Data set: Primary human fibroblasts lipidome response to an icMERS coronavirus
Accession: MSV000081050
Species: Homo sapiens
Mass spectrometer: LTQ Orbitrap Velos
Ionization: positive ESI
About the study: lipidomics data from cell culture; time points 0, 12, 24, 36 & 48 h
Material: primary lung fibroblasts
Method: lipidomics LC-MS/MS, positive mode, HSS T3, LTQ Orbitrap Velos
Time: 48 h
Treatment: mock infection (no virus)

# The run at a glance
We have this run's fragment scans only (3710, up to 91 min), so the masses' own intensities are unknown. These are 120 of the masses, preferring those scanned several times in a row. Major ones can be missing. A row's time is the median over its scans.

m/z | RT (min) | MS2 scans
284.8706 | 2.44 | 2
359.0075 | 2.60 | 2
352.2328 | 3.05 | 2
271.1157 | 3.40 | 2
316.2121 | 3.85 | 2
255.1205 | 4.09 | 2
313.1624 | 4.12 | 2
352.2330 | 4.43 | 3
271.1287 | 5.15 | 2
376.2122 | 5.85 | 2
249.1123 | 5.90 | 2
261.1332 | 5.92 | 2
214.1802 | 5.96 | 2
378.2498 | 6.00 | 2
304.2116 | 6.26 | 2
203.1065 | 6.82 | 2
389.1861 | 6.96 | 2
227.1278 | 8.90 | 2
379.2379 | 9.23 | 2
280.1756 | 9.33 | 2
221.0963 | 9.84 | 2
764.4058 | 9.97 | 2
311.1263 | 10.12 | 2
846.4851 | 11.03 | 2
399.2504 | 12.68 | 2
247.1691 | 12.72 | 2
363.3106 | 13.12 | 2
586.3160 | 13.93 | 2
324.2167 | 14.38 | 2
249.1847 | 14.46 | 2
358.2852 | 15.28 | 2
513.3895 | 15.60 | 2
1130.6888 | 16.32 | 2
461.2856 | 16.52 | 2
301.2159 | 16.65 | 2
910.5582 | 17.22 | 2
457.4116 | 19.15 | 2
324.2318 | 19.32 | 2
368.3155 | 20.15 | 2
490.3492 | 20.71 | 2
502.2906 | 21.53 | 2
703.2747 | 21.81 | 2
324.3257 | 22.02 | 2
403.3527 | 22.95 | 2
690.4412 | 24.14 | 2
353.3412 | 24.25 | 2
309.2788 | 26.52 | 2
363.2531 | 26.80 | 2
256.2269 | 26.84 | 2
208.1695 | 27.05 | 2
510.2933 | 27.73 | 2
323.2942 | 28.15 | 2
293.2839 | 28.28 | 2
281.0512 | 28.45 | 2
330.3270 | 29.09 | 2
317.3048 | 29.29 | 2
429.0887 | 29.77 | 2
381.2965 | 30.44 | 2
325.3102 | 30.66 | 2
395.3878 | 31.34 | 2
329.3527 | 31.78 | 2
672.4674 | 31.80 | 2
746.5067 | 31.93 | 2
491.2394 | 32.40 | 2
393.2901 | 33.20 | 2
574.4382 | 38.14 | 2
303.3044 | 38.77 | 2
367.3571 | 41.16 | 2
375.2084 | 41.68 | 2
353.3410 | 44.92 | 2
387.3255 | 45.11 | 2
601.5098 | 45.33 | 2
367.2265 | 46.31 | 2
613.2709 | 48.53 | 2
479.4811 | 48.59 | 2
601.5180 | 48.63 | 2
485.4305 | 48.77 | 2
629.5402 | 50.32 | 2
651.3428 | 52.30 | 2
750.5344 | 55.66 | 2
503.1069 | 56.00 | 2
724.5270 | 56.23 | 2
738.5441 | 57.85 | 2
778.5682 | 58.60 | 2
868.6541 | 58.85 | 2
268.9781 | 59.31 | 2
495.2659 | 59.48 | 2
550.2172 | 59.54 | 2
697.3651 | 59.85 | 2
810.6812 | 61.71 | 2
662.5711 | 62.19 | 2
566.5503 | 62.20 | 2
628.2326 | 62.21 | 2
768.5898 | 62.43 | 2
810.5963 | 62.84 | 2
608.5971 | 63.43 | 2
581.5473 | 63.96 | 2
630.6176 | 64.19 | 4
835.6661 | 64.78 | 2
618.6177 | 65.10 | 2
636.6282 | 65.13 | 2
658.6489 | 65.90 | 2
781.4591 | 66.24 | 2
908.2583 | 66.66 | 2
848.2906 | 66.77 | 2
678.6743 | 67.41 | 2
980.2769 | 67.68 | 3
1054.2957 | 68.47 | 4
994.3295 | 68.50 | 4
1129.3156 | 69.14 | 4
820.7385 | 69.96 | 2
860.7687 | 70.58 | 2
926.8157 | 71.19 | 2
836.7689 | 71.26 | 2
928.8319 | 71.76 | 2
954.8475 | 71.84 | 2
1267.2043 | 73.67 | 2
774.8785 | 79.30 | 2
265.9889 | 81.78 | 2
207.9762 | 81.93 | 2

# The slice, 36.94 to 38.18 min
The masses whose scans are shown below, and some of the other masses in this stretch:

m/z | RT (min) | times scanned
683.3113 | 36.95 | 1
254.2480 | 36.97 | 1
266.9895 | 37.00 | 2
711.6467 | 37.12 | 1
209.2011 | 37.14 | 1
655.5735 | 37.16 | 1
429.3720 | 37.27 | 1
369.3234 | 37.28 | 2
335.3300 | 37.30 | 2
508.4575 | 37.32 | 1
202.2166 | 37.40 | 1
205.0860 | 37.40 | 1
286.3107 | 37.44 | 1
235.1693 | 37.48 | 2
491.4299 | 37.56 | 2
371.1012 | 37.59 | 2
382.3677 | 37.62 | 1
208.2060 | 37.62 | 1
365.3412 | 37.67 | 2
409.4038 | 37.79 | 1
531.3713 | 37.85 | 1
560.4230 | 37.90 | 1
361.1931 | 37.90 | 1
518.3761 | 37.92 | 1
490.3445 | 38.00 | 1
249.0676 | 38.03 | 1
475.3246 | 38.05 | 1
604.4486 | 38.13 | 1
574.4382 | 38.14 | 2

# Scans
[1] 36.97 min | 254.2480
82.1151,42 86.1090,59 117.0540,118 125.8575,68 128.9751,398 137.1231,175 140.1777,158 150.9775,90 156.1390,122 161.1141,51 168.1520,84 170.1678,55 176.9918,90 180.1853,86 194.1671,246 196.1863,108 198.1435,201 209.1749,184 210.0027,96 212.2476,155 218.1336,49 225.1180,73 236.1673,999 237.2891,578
The ion is C16H32NO+. This scan alone may not settle the call. Some main peaks are unassigned, so the spectrum may be mixed.

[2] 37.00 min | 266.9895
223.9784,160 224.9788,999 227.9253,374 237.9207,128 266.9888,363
Likely inorganic or metal-containing ion. Estimated probability 0.80.

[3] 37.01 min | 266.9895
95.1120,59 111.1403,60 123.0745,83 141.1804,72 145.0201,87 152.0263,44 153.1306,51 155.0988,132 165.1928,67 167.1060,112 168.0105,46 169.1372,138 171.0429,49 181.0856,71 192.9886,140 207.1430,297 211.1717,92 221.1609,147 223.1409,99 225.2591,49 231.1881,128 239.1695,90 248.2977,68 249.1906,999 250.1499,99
Likely inorganic or metal-containing ion. This scan alone may not settle the call. Estimated probability 0.78.

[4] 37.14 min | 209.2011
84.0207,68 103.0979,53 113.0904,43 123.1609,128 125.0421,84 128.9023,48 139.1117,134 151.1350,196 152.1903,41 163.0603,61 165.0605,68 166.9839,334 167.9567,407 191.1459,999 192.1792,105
Unassigned.

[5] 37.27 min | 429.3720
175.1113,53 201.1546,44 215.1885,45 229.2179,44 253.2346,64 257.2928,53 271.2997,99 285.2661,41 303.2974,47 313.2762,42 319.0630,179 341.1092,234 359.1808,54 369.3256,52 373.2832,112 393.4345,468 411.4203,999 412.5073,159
The ion is C29H49O2+. This scan alone may not settle the call. Some main peaks are unassigned, so the spectrum may be mixed.

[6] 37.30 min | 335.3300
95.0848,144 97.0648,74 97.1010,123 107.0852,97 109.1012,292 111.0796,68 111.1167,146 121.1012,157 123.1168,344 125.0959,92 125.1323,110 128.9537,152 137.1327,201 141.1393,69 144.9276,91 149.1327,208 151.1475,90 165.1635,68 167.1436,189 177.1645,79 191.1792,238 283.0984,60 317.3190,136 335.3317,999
The ion is C23H43O+. Estimated probability 1.00.
Peak formulas, by exact mass: m/z 95.0848 C7H11+ | m/z 97.0648 C6H9O+ | m/z 97.1010 C7H13+ | m/z 107.0852 C8H11+ | m/z 109.1012 C8H13+ | m/z 111.0796 C7H11O+ | m/z 111.1167 C8H15+ | m/z 121.1012 C9H13+ | m/z 123.1168 C9H15+ | m/z 125.0959 C8H13O+ | m/z 125.1323 C9H17+ | m/z 137.1327 C10H17+ | m/z 149.1327 C11H17+ | m/z 151.1475 C11H19+ | m/z 165.1635 C12H21+ | m/z 167.1436 C11H19O+ | m/z 177.1645 C13H21+ | m/z 191.1792 C14H23+ | m/z 317.3190 C23H41+ (loss of H2O) | m/z 335.3317 C23H43O+ (precursor)

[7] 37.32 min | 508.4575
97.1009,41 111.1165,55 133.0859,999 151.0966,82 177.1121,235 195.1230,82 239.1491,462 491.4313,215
[M+NH4]+ of C28H58O6; a weak lead is 2-[2-[2-[2-(2-octadecoxyethoxy)ethoxy]ethoxy]ethoxy]ethanol, CCCCCCCCCCCCCCCCCCOCCOCCOCCOCCOCCO or something close to it. Estimated probability 0.52.
Peak formulas, by exact mass: m/z 97.1009 C7H13+ | m/z 111.1165 C8H15+ | m/z 151.0966 C6H15O4+ | m/z 195.1230 C8H19O5+ | m/z 239.1491 C10H23O6+ | m/z 491.4313 C28H59O6+ (loss of NH3)
Possible structures for C28H58O6 [M+NH4]+ (probability): 2-[2-[2-[2-(2-octadecoxyethoxy)ethoxy]ethoxy]ethoxy]ethanol, CCCCCCCCCCCCCCCCCCOCCOCCOCCOCCOCCO (31%) | CCCCCCCCCCCCCCCCCCC(O)COCCOCCOCCOCCO (3%) | none of these (66%)

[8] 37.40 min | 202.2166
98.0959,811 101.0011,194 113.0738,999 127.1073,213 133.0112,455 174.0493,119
Tentative composition C12H28NO+. Some main peaks are unassigned, so the spectrum may be mixed.

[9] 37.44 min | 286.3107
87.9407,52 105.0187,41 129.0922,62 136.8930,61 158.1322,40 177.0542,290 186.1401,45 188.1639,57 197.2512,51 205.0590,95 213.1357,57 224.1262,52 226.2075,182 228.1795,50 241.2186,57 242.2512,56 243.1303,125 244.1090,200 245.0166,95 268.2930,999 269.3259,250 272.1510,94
The ion is C18H40NO+. This scan alone may not settle the call.

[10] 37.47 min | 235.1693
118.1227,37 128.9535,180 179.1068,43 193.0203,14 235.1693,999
Losses from the precursor: C4H8 to 179.1068.

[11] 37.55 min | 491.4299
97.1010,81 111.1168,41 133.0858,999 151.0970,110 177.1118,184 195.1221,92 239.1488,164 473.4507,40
Likely formula C28H58O6 ([M+H]+, ion C28H59O6+). Estimated probability 0.96.
Peak formulas, by exact mass: m/z 97.1010 C7H13+ | m/z 111.1168 C8H15+ | m/z 151.0970 C6H15O4+ | m/z 195.1221 C8H19O5+ | m/z 239.1488 C10H23O6+
Possible structures for C28H58O6 [M+H]+ (probability): 2-[2-[2-[2-(2-octadecoxyethoxy)ethoxy]ethoxy]ethoxy]ethanol, CCCCCCCCCCCCCCCCCCOCCOCCOCCOCCOCCO (43%) | none of these (57%)

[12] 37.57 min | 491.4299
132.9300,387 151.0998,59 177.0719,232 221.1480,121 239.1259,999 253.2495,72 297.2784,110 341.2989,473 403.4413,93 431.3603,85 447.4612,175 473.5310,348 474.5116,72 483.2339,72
The ion is C28H59O6+. This scan alone may not settle the call. Some main peaks are unassigned, so the spectrum may be mixed.

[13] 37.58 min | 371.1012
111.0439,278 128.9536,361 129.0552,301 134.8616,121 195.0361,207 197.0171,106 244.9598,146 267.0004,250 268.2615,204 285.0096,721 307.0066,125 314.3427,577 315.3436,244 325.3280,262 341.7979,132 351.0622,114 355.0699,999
Fragments with one fitting formula: 129.0552 C6H9O3+, 111.0439 C6H7O2+.

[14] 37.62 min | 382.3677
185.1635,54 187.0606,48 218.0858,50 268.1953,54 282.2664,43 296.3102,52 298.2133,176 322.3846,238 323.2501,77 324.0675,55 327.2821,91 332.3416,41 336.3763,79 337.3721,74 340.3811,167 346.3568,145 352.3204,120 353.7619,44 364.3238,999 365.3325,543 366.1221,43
Tentative composition C24H48NO2+. Some main peaks are unassigned, so the spectrum may be mixed.

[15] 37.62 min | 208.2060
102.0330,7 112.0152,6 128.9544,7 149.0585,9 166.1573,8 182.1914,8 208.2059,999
The ion is C14H26N+. This scan alone may not settle the call.

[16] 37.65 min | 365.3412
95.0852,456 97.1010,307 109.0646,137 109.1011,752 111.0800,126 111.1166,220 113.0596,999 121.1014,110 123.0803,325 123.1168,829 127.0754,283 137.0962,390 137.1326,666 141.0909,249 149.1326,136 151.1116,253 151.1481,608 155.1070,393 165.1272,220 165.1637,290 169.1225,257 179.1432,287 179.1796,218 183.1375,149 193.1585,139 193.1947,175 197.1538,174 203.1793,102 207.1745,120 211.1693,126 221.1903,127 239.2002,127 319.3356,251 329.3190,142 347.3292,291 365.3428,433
The ion is C24H45O2+. Estimated probability 0.96.
Peak formulas, by exact mass: m/z 95.0852 C7H11+ | m/z 97.1010 C7H13+ | m/z 109.0646 C7H9O+ | m/z 109.1011 C8H13+ | m/z 111.0800 C7H11O+ | m/z 111.1166 C8H15+ | m/z 113.0596 C6H9O2+ | m/z 121.1014 C9H13+ | m/z 123.0803 C8H11O+ | m/z 123.1168 C9H15+ | m/z 127.0754 C7H11O2+ | m/z 137.0962 C9H13O+ | m/z 137.1326 C10H17+ | m/z 141.0909 C8H13O2+ | m/z 149.1326 C11H17+ | m/z 151.1116 C10H15O+ | m/z 151.1481 C11H19+ | m/z 155.1070 C9H15O2+ | m/z 165.1272 C11H17O+ | m/z 165.1637 C12H21+ | m/z 169.1225 C10H17O2+ | m/z 179.1432 C12H19O+ | m/z 179.1796 C13H23+ | m/z 183.1375 C11H19O2+ | m/z 193.1585 C13H21O+ | m/z 193.1947 C14H25+ | m/z 197.1538 C12H21O2+ | m/z 207.1745 C14H23O+ | m/z 211.1693 C13H23O2+ | m/z 221.1903 C15H25O+ | m/z 239.2002 C15H27O2+ | m/z 319.3356 C23H43+ (loss of CH2O2) | m/z 329.3190 C24H41+ (loss of 2 H2O) | m/z 347.3292 C24H43O+ (loss of H2O) | m/z 365.3428 C24H45O2+ (precursor)

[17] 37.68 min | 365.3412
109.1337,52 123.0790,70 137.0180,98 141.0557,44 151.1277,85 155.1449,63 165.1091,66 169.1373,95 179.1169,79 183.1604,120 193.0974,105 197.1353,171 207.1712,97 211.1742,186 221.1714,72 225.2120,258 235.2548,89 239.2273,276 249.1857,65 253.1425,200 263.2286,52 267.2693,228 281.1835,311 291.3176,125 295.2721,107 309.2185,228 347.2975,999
The ion is C24H45O2+. This scan alone may not settle the call. Some main peaks are unassigned, so the spectrum may be mixed.

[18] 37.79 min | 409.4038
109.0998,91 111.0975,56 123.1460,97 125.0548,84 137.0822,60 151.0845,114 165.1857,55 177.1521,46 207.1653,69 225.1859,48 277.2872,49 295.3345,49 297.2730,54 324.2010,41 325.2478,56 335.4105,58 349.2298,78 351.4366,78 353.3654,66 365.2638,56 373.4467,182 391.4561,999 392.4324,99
The ion is C27H53O2+. This scan alone may not settle the call. Some main peaks are unassigned, so the spectrum may be mixed.

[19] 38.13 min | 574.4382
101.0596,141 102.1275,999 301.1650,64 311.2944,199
Fragments with one fitting formula: 102.1275 C6H16N+, 101.0596 C5H9O2+.

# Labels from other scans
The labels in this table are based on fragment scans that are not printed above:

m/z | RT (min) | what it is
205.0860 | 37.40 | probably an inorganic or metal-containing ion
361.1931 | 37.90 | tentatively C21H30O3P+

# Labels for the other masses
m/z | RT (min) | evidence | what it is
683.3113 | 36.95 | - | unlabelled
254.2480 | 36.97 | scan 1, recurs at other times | probably C16H32NO+ (the spectrum may be mixed) (perhaps background, or a peak's tail)
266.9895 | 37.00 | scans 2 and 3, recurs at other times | probably an inorganic or metal-containing ion (perhaps background, or a peak's tail)
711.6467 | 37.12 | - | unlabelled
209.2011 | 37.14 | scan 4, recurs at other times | unlabelled (perhaps background, or a peak's tail)
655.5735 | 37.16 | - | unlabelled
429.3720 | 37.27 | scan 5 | probably C29H49O2+ (the spectrum may be mixed)
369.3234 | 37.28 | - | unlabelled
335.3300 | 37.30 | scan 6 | C23H43O+
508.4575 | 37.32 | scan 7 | tentatively 2-[2-[2-[2-(2-octadecoxyethoxy)ethoxy]ethoxy]ethoxy]ethanol or an isomer, C28H58O6 [M+NH4]+, usually a lab contaminant
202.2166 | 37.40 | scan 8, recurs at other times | tentatively C12H28NO+ (the spectrum may be mixed) (perhaps background, or a peak's tail)
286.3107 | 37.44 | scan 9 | probably C18H40NO+
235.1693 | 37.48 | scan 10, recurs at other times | unlabelled (perhaps background, or a peak's tail)
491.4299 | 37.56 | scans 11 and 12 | probably C28H58O6 [M+H]+
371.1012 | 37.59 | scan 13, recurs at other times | unlabelled (perhaps background, or a peak's tail)
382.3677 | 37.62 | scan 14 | tentatively C24H48NO2+ (the spectrum may be mixed)
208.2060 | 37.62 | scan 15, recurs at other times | probably C14H26N+ (perhaps background, or a peak's tail)
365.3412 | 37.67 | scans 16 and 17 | C24H45O2+
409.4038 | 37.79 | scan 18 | probably C27H53O2+ (the spectrum may be mixed)
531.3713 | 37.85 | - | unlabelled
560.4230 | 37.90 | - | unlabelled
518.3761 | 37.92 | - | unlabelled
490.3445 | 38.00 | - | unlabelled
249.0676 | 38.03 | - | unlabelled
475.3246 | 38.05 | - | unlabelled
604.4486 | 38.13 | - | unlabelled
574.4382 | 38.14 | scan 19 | unlabelled